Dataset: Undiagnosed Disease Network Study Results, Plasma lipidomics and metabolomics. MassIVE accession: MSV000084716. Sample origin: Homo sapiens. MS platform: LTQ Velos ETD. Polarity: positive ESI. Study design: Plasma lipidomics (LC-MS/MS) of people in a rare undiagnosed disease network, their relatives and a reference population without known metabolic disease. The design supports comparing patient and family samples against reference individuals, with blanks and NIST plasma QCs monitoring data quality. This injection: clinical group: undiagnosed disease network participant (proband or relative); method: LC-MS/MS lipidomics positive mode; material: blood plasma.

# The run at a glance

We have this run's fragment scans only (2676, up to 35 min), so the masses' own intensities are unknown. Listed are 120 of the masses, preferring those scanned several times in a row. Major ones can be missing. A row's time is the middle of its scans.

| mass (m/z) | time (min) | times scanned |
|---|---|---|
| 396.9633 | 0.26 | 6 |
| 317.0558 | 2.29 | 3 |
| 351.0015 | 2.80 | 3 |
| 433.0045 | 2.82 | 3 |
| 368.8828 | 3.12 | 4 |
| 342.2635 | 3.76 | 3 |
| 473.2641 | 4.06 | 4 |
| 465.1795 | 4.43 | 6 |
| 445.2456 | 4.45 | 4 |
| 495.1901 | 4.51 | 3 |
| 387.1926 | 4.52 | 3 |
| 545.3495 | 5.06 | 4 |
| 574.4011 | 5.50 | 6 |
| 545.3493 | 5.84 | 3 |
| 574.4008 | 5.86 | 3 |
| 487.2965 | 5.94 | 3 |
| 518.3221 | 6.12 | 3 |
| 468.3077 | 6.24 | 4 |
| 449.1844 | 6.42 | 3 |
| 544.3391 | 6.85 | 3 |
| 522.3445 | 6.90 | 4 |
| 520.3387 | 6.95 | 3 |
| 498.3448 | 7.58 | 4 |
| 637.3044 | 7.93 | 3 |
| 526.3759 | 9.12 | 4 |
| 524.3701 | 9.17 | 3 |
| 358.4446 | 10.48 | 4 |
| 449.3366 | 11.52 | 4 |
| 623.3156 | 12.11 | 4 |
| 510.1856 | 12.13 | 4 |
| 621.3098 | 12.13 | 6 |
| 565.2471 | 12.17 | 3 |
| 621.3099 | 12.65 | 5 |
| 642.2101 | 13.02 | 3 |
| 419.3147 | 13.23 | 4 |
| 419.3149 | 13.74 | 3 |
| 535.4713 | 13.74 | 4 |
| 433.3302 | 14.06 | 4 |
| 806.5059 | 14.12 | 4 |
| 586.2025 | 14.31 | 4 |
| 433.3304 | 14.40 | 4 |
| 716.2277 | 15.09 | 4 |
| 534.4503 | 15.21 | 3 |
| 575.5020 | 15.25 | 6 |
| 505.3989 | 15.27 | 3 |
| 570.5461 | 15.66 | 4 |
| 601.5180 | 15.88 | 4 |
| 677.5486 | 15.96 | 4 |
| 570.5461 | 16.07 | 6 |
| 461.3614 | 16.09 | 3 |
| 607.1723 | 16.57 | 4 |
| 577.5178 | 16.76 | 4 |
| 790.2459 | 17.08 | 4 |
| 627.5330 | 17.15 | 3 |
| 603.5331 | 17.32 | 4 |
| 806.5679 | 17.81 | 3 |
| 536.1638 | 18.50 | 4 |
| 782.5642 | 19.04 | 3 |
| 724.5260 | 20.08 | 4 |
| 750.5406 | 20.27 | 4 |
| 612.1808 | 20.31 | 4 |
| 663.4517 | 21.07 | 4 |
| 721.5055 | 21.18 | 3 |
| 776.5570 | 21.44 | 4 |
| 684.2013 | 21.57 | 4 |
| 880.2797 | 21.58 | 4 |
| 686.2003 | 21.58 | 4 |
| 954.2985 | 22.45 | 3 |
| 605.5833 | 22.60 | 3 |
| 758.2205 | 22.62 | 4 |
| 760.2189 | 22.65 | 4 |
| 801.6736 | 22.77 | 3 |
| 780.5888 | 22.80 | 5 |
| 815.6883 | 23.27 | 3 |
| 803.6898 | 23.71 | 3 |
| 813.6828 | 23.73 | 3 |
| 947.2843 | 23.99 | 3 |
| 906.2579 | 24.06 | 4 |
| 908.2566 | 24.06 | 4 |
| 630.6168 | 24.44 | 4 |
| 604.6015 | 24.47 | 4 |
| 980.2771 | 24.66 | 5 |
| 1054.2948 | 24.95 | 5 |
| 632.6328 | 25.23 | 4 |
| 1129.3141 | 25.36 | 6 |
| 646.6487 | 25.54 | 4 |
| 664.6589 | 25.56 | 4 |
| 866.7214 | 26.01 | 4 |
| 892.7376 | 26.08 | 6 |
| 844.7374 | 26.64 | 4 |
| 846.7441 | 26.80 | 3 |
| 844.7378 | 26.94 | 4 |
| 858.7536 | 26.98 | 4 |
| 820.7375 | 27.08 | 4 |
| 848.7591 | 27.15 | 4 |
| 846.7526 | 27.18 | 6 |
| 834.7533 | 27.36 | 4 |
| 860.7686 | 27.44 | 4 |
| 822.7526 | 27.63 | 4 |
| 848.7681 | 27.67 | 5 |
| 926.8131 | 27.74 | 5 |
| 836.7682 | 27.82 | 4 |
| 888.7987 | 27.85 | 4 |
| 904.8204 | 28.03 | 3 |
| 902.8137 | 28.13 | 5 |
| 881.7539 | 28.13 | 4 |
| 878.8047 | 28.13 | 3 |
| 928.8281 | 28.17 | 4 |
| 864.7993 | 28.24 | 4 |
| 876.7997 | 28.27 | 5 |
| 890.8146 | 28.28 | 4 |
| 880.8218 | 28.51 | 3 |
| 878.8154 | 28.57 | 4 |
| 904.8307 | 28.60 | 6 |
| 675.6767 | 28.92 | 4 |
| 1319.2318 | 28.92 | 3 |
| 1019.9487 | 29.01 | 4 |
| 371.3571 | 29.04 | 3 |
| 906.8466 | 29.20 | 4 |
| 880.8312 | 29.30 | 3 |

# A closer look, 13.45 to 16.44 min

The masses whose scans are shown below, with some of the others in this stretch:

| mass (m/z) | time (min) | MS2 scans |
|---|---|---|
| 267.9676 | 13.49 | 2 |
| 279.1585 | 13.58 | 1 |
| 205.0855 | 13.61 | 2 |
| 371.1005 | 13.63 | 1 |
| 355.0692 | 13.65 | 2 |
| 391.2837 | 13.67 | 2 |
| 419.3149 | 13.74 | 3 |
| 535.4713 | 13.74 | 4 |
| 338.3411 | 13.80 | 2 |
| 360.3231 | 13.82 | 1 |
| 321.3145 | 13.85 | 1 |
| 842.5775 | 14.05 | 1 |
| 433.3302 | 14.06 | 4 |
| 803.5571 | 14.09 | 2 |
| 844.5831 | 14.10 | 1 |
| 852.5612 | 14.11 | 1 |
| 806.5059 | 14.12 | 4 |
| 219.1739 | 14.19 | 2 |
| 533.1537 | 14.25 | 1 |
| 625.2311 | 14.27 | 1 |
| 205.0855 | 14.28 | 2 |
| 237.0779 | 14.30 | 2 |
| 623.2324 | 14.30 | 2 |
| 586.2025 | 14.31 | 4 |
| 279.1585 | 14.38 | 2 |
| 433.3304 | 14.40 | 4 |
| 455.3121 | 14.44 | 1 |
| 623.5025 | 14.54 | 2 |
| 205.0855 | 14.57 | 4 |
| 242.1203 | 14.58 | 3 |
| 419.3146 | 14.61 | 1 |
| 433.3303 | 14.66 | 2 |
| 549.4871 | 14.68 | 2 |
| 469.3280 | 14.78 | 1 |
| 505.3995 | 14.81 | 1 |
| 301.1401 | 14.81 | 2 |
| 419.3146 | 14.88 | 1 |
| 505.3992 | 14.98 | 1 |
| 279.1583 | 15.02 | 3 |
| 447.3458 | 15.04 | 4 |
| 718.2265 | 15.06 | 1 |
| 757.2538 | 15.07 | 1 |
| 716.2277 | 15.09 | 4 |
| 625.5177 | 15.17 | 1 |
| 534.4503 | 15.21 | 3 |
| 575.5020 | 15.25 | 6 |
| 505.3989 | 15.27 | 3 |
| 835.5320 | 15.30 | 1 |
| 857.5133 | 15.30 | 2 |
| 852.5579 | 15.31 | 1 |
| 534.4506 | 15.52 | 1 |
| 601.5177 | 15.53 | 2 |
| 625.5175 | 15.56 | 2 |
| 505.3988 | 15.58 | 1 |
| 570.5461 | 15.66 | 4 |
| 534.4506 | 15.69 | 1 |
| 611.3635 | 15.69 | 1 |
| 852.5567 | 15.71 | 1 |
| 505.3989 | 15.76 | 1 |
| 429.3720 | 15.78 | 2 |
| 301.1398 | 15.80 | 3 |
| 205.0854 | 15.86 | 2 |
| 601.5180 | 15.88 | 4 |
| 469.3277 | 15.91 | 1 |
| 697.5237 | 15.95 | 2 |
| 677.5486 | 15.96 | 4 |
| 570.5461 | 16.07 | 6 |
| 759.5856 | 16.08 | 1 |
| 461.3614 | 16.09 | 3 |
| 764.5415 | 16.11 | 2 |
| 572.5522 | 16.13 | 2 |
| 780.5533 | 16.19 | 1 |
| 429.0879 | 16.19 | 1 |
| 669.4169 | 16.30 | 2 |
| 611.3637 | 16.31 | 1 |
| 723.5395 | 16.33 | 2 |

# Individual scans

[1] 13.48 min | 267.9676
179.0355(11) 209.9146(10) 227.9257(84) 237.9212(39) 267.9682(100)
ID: Reads as inorganic or metal-containing ion. Confidence 0.80.

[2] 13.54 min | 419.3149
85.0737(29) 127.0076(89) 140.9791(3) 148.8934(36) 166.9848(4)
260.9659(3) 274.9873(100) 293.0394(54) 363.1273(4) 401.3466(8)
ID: The ion is C26H43O4+. This scan alone may not settle the call. Much of the strong signal is not assigned to this ion.

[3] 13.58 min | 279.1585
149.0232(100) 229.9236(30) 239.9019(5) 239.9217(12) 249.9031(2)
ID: [M+H]+ of C16H22O4; a weak lead is Dibutyl phthalate, CCCCOC(=O)c1ccccc1C(=O)OCCCC or something close to it. Confidence 0.54.
Peaks: 149.0232 C8H5O3+ loss of C8H18O
Structure candidates for C16H22O4 [M+H]+, most likely first: 0.35 Dibutyl phthalate, CCCCOC(=O)c1ccccc1C(=O)OCCCC; 0.65 none of these

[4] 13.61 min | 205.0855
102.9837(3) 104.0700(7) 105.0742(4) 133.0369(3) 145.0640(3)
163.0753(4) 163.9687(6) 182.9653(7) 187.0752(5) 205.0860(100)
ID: Best ion formula, uncertain: C12H13O3+.

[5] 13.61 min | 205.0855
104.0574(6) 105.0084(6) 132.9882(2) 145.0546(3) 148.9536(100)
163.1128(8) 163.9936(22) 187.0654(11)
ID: Best ion formula, uncertain: C12H13O3+. This scan alone may not settle the call. Much of the strong signal is not assigned to this ion.

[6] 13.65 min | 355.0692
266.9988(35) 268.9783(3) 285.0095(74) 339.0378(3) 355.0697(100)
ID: Reads as siloxane background ion. Confidence 0.95.

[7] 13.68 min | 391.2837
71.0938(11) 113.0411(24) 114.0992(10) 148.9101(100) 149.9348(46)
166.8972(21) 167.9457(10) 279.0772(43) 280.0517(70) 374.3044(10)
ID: Best ion formula, uncertain: C24H39O4+. This scan alone may not settle the call. Much of the strong signal is not assigned to this ion.

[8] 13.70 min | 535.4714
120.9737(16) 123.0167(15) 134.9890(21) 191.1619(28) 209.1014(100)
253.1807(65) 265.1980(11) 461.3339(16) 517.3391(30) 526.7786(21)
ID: Best ion formula, uncertain: C34H63O4+. This scan alone may not settle the call. Much of the strong signal is not assigned to this ion.

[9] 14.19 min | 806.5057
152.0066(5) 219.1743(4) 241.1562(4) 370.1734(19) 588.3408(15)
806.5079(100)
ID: [M+Na]+ of C48H69N3O6; a weak lead is CC(C)Cc1cc(Cn2c(=O)n(Cc3cc(CC(C)C)c(O)c(C(C)(C)C)c3)c(=O)n(Cc3cc(CC(C)C)c(O)c(C(C)(C)C)c3)c2=O)cc(C(C)(C)C)c1O or something close to it. Confidence 0.51. Likely class: Benzene and substituted derivatives.
Peaks: 806.5079 precursor; 370.1734 C18H25N3NaO4+; 241.1562 C15H22NaO+; 219.1743 C15H23O+; 152.0066 C3H3N3NaO3+

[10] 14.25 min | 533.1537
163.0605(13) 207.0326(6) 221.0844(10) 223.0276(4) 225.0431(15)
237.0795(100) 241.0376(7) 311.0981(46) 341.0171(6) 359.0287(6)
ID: Candidate ion formulas, none certain: C20H29N4O11S+, score 0.25.

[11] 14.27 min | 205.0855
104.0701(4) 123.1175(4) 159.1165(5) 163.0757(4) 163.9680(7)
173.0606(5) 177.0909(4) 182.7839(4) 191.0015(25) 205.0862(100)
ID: Best ion formula, uncertain: C12H13O3+. This scan alone may not settle the call.

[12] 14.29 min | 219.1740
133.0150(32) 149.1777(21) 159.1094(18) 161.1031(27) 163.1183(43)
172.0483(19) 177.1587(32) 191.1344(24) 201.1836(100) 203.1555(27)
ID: The ion is C15H23O+. This scan alone may not settle the call. Much of the strong signal is not assigned to this ion.

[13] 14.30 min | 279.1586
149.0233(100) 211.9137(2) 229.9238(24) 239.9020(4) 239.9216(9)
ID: Likely formula C16H22O4 ([M+H]+, ion C16H23O4+). Confidence 0.72. Likely class: Benzene and substituted derivatives. This scan alone may not settle the call.
Peaks: 149.0233 C8H5O3+ loss of C8H18O
Structure candidates for C16H22O4 [M+H]+, most likely first: 0.25 Diisobutyl phthalate, CC(C)COC(=O)c1ccccc1C(=O)OCC(C)C; 0.09 Dibutyl phthalate, CCCCOC(=O)c1ccccc1C(=O)OCCCC; 0.06 Octyl hydrogen phthalate, CCCCCCCCOC(=O)c1ccccc1C(=O)O; 0.60 none of these

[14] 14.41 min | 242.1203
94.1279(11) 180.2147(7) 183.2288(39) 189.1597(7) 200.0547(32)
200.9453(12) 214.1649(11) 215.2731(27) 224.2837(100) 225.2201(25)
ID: Best ion formula, uncertain: C12H20NO2S+. This scan alone may not settle the call. Much of the strong signal is not assigned to this ion.

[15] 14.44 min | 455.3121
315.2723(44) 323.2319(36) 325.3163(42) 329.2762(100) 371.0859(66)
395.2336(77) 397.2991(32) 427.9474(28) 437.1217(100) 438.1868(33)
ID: Best ion formula, uncertain: C27H44NaO4+. Another ion of the same compound would help confirm this.

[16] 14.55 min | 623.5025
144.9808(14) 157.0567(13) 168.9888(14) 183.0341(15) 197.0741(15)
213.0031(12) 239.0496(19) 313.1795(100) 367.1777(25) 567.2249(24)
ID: The ion is C41H67O4+. This scan alone may not settle the call. Much of the strong signal is not assigned to this ion.

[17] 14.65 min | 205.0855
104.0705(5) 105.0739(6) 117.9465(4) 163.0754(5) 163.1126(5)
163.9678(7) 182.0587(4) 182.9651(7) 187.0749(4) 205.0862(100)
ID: Best ion formula, uncertain: C12H13O3+. This scan alone may not settle the call.

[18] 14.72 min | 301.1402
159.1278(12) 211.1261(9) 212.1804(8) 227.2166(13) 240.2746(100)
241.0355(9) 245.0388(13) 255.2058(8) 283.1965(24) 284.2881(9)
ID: Best ion formula, uncertain: C16H22NaO4+. This scan alone may not settle the call. Much of the strong signal is not assigned to this ion.

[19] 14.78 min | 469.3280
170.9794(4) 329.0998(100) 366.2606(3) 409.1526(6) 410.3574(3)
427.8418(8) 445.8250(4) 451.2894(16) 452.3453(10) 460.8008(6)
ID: Best ion formula, uncertain: C28H46NaO4+. Another ion of the same compound would help confirm this. Much of the strong signal is not assigned to this ion.

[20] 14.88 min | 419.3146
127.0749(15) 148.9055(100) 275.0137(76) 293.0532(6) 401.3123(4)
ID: Best ion formula, uncertain: C26H43O4+. Much of the strong signal is not assigned to this ion.

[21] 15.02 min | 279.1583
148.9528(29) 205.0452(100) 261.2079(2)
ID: Best ion formula, uncertain: C16H23O4+. Much of the strong signal is not assigned to this ion.

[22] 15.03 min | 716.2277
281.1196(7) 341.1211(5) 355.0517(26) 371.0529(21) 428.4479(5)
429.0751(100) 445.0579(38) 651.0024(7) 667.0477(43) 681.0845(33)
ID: Reads as siloxane background ion. This scan alone may not settle the call. Confidence 0.93.

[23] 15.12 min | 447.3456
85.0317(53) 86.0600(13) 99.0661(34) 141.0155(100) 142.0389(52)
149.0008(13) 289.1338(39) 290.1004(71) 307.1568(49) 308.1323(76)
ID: Best ion formula, uncertain: C28H47O4+. This scan alone may not settle the call. Much of the strong signal is not assigned to this ion.

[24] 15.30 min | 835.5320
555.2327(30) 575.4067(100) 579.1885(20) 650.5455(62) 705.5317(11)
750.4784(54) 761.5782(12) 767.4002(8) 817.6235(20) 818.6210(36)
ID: Likely formula C43H79O13P ([M+H]+, ion C43H80O13P+). This scan alone may not settle the call. Confidence 0.71.
Peaks: 705.5317 C42H73O8+; 650.5455 C40H74O6+•; 575.4067 C31H60O7P+

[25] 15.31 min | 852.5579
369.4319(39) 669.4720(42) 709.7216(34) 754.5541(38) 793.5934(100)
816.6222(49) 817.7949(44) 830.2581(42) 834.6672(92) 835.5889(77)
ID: Best ion formula, uncertain: C43H83NO13P+. Another ion of the same compound would help confirm this.

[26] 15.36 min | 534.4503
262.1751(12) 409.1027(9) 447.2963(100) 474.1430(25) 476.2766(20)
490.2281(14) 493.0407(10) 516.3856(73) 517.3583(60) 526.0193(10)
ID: Best ion formula, uncertain: C33H60NO4+. This scan alone may not settle the call. Much of the strong signal is not assigned to this ion.

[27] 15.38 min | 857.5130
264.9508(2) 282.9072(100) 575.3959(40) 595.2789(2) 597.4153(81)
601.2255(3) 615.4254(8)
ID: Elutes with scan 24, and together they fit one molecule, C43H79O13P, as [M+H]+ there and [M+Na]+ here. That would make the ion C43H79NaO13P+.

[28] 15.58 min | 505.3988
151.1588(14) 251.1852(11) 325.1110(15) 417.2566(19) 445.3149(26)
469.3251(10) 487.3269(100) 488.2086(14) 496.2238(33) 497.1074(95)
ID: Best ion formula, uncertain: C30H53N2O4+. This scan alone may not settle the call. Much of the strong signal is not assigned to this ion.

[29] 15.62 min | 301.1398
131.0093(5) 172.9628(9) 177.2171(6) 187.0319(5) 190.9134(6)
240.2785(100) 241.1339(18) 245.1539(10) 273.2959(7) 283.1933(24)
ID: Best ion formula, uncertain: C16H22NaO4+. This scan alone may not settle the call. Much of the strong signal is not assigned to this ion.

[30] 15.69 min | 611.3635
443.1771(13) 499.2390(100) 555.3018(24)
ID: Best ion formula, uncertain: C40H52O3P+. Confidence 0.66. Likely class: Benzene and substituted derivatives.
Peaks: 555.3018 C36H44O3P+ loss of C4H8; 499.2390 C32H36O3P+ loss of C8H16; 443.1771 C28H28O3P+ loss of C12H24
Structure candidates for C40H51O3P [M+H]+, most likely first: 0.10 CC(C)(C)c1ccc(OP(Oc2ccc(-c3ccccc3)cc2)Oc2ccc(C(C)(C)C)cc2C(C)(C)C)c(C(C)(C)C)c1 (in silico); 0.90 none of these

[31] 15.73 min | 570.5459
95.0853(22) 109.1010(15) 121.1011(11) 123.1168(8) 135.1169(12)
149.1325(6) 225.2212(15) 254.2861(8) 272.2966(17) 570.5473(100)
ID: Small ions: 149.1325 C11H17+, 135.1169 C10H15+, 123.1168 C9H15+, 121.1011 C9H13+, 109.1010 C8H13+, 95.0853 C7H11+.

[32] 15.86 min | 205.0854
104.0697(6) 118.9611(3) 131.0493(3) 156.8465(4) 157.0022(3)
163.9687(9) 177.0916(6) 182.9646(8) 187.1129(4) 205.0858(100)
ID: The ion is C12H13O3+. May be an in-source fragment.

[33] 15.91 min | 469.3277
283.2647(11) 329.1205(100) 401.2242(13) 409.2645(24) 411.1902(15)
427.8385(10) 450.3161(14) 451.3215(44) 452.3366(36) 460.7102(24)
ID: Best ion formula, uncertain: C28H46NaO4+. Another ion of the same compound would help confirm this.

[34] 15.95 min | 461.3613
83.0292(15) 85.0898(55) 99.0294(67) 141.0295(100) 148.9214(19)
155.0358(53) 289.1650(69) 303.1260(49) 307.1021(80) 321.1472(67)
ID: The ion is C29H49O4+. This scan alone may not settle the call. Much of the strong signal is not assigned to this ion.

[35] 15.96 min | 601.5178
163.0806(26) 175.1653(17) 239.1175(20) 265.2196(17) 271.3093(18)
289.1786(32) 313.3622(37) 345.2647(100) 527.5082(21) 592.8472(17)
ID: Best ion formula, uncertain: C39H69O4+. This scan alone may not settle the call. Much of the strong signal is not assigned to this ion.

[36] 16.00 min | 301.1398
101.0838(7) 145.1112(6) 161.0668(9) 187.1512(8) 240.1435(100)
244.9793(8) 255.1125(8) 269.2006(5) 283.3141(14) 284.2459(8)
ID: The ion is C16H22NaO4+. Another ion of the same compound would help confirm this. Much of the strong signal is not assigned to this ion.

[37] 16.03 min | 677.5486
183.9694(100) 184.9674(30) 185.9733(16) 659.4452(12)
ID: Reads as inorganic or metal-containing ion. Confidence 0.80.

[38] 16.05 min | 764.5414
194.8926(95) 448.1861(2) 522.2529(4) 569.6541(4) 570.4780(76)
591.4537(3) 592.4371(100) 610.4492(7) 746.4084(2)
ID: Best ion formula, uncertain: C40H79NO10P+. This scan alone may not settle the call.

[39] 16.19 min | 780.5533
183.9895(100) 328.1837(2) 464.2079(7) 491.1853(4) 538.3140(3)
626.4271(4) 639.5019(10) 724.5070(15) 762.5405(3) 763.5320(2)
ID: The ion is C44H79NO8P+. This scan alone may not settle the call.

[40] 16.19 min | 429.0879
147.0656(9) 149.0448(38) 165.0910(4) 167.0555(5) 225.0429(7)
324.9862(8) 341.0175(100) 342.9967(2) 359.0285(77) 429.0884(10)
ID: Reads as siloxane background ion. Confidence 0.95.

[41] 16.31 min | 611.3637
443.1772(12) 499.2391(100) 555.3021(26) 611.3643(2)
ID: Best ion formula, uncertain: C40H52O3P+. Confidence 0.66. Likely class: Benzene and substituted derivatives.
Peaks: 611.3643 precursor; 555.3021 C36H44O3P+ loss of C4H8; 499.2391 C32H36O3P+ loss of C8H16; 443.1772 C28H28O3P+ loss of C12H24
Structure candidates for C40H51O3P [M+H]+, most likely first: 0.10 CC(C)(C)c1ccc(OP(Oc2ccc(-c3ccccc3)cc2)Oc2ccc(C(C)(C)C)cc2C(C)(C)C)c(C(C)(C)C)c1 (in silico); 0.90 none of these

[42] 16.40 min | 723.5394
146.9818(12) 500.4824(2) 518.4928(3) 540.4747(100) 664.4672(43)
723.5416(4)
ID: Tentatively the lipid SM 34:2;O2 (C39H77N2O6P, [M+Na]+). Confidence 0.55.
Peaks: 723.5416 precursor; 664.4672 C36H68NNaO6P+ loss of C3H9N; 540.4747 C34H63NNaO2+ loss of C5H14NO4P; 146.9818 C2H5NaO4P+

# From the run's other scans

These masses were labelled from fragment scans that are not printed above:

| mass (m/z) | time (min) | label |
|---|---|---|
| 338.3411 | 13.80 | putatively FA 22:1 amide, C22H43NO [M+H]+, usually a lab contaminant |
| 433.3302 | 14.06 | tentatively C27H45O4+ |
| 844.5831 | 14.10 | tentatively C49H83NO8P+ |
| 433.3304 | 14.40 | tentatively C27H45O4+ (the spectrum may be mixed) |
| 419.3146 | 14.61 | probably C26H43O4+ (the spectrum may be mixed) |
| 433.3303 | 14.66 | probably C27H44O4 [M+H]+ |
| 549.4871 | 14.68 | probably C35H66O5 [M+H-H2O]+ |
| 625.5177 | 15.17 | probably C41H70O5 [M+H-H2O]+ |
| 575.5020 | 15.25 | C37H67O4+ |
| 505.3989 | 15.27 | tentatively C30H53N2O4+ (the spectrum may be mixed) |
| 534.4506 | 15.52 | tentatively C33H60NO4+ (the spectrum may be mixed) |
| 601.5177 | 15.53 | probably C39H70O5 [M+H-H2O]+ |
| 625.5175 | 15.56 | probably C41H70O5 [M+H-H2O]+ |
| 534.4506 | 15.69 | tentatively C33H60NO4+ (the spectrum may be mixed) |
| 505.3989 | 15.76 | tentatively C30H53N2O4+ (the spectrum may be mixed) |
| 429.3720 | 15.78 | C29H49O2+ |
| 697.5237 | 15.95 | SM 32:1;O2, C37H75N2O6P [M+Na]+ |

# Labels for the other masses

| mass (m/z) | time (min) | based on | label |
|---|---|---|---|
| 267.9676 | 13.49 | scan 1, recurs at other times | probably an inorganic or metal-containing ion (perhaps background, or a peak's tail) |
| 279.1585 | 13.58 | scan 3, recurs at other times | tentatively Dibutyl phthalate or an isomer, C16H22O4 [M+H]+, usually a lab contaminant (perhaps background, or a peak's tail) |
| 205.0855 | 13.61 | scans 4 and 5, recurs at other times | tentatively C12H13O3+ (perhaps background, or a peak's tail) |
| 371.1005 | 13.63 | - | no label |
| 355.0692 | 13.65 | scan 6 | probably a siloxane background ion |
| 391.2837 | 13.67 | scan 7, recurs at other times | tentatively C24H39O4+ (the spectrum may be mixed) (perhaps background, or a peak's tail) |
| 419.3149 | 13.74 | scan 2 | probably C26H43O4+ (the spectrum may be mixed) |
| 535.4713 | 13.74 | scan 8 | tentatively C34H63O4+ (the spectrum may be mixed) |
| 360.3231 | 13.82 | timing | probably [M+Na]+ of the molecule that gives 338.3411 (putatively FA 22:1 amide), usually a lab contaminant |
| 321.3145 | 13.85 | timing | probably [M+H-NH3]+ of the molecule that gives 338.3411 (putatively FA 22:1 amide), usually a lab contaminant |
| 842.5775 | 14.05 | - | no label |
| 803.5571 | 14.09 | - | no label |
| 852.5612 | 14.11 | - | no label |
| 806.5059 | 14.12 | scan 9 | tentatively CC(C)Cc1cc(Cn2c(=O)n(Cc3cc(CC(C)C)c(O)c(C(C)(C)C)c3)c(=O)n(Cc3cc(CC(C)C)c(O)c(C(C)(C)C)c3)c2=O)cc(C(C)(C)C)c1O or an isomer, C48H69N3O6 [M+Na]+, usually a lab contaminant |
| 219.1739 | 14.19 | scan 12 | probably C15H23O+ (the spectrum may be mixed) |
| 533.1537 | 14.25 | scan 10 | no label |
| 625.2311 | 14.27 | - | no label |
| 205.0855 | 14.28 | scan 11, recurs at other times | tentatively C12H13O3+ (perhaps background, or a peak's tail) |
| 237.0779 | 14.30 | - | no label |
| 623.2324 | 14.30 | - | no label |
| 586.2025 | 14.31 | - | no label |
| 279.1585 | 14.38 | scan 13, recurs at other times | probably C16H22O4 [M+H]+ (perhaps background, or a peak's tail) |
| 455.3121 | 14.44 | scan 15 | tentatively C27H44NaO4+ |
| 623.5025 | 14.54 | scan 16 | probably C41H67O4+ (the spectrum may be mixed) |
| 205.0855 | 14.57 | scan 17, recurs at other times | tentatively C12H13O3+ (perhaps background, or a peak's tail) |
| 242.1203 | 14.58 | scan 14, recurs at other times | tentatively C12H20NO2S+ (the spectrum may be mixed) (perhaps background, or a peak's tail) |
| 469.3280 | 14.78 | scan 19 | tentatively C28H46NaO4+ (the spectrum may be mixed) |
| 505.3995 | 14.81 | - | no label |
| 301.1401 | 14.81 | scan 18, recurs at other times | tentatively C16H22NaO4+ (the spectrum may be mixed) (perhaps background, or a peak's tail) |
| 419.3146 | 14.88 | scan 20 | tentatively C26H43O4+ (the spectrum may be mixed) |
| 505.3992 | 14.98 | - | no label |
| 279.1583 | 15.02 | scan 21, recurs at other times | tentatively C16H23O4+ (the spectrum may be mixed) (perhaps background, or a peak's tail) |
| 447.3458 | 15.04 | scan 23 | tentatively C28H47O4+ (the spectrum may be mixed) |
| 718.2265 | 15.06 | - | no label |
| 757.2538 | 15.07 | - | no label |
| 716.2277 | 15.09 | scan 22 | probably a siloxane background ion |
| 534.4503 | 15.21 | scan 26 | tentatively C33H60NO4+ (the spectrum may be mixed) |
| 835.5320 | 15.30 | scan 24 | probably C43H79O13P [M+H]+ |
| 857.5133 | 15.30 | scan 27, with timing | probably [M+Na]+ of the molecule that gives 835.5320 (C43H79O13P) |
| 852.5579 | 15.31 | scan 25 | tentatively C43H83NO13P+ |
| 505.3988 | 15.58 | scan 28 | tentatively C30H53N2O4+ (the spectrum may be mixed) |
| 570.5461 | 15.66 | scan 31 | no label |
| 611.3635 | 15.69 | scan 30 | tentatively C40H52O3P+ |
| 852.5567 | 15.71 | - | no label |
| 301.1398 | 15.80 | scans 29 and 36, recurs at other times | tentatively C16H22NaO4+ (the spectrum may be mixed) (perhaps background, or a peak's tail) |
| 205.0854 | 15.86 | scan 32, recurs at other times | probably C12H13O3+ (perhaps background, or a peak's tail) |
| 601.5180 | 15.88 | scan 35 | tentatively C39H69O4+ (the spectrum may be mixed) |
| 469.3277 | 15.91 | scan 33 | tentatively C28H46NaO4+ |
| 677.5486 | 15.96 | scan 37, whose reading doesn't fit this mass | no label |
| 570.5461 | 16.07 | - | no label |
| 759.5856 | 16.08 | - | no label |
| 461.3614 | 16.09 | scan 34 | probably C29H49O4+ (the spectrum may be mixed) |
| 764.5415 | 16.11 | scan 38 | tentatively C40H79NO10P+ |
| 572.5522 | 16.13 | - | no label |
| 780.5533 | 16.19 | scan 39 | probably C44H79NO8P+ |
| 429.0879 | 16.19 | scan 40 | probably a siloxane background ion |
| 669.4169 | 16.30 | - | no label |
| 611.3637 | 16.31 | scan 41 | tentatively C40H52O3P+ |
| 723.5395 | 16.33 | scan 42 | tentatively SM 34:2;O2, C39H77N2O6P [M+Na]+ |

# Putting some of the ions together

- At 13.80 min, 3 masses probably come from one molecule, putatively FA 22:1 amide (C22H43NO), usually a lab contaminant: 338.3411 [M+H]+, 360.3231 [M+Na]+ and 321.3145 [M+H-NH3]+.
- At 15.30 min, 2 masses probably come from one molecule, C43H79O13P: 835.5320 [M+H]+ and 857.5133 [M+Na]+.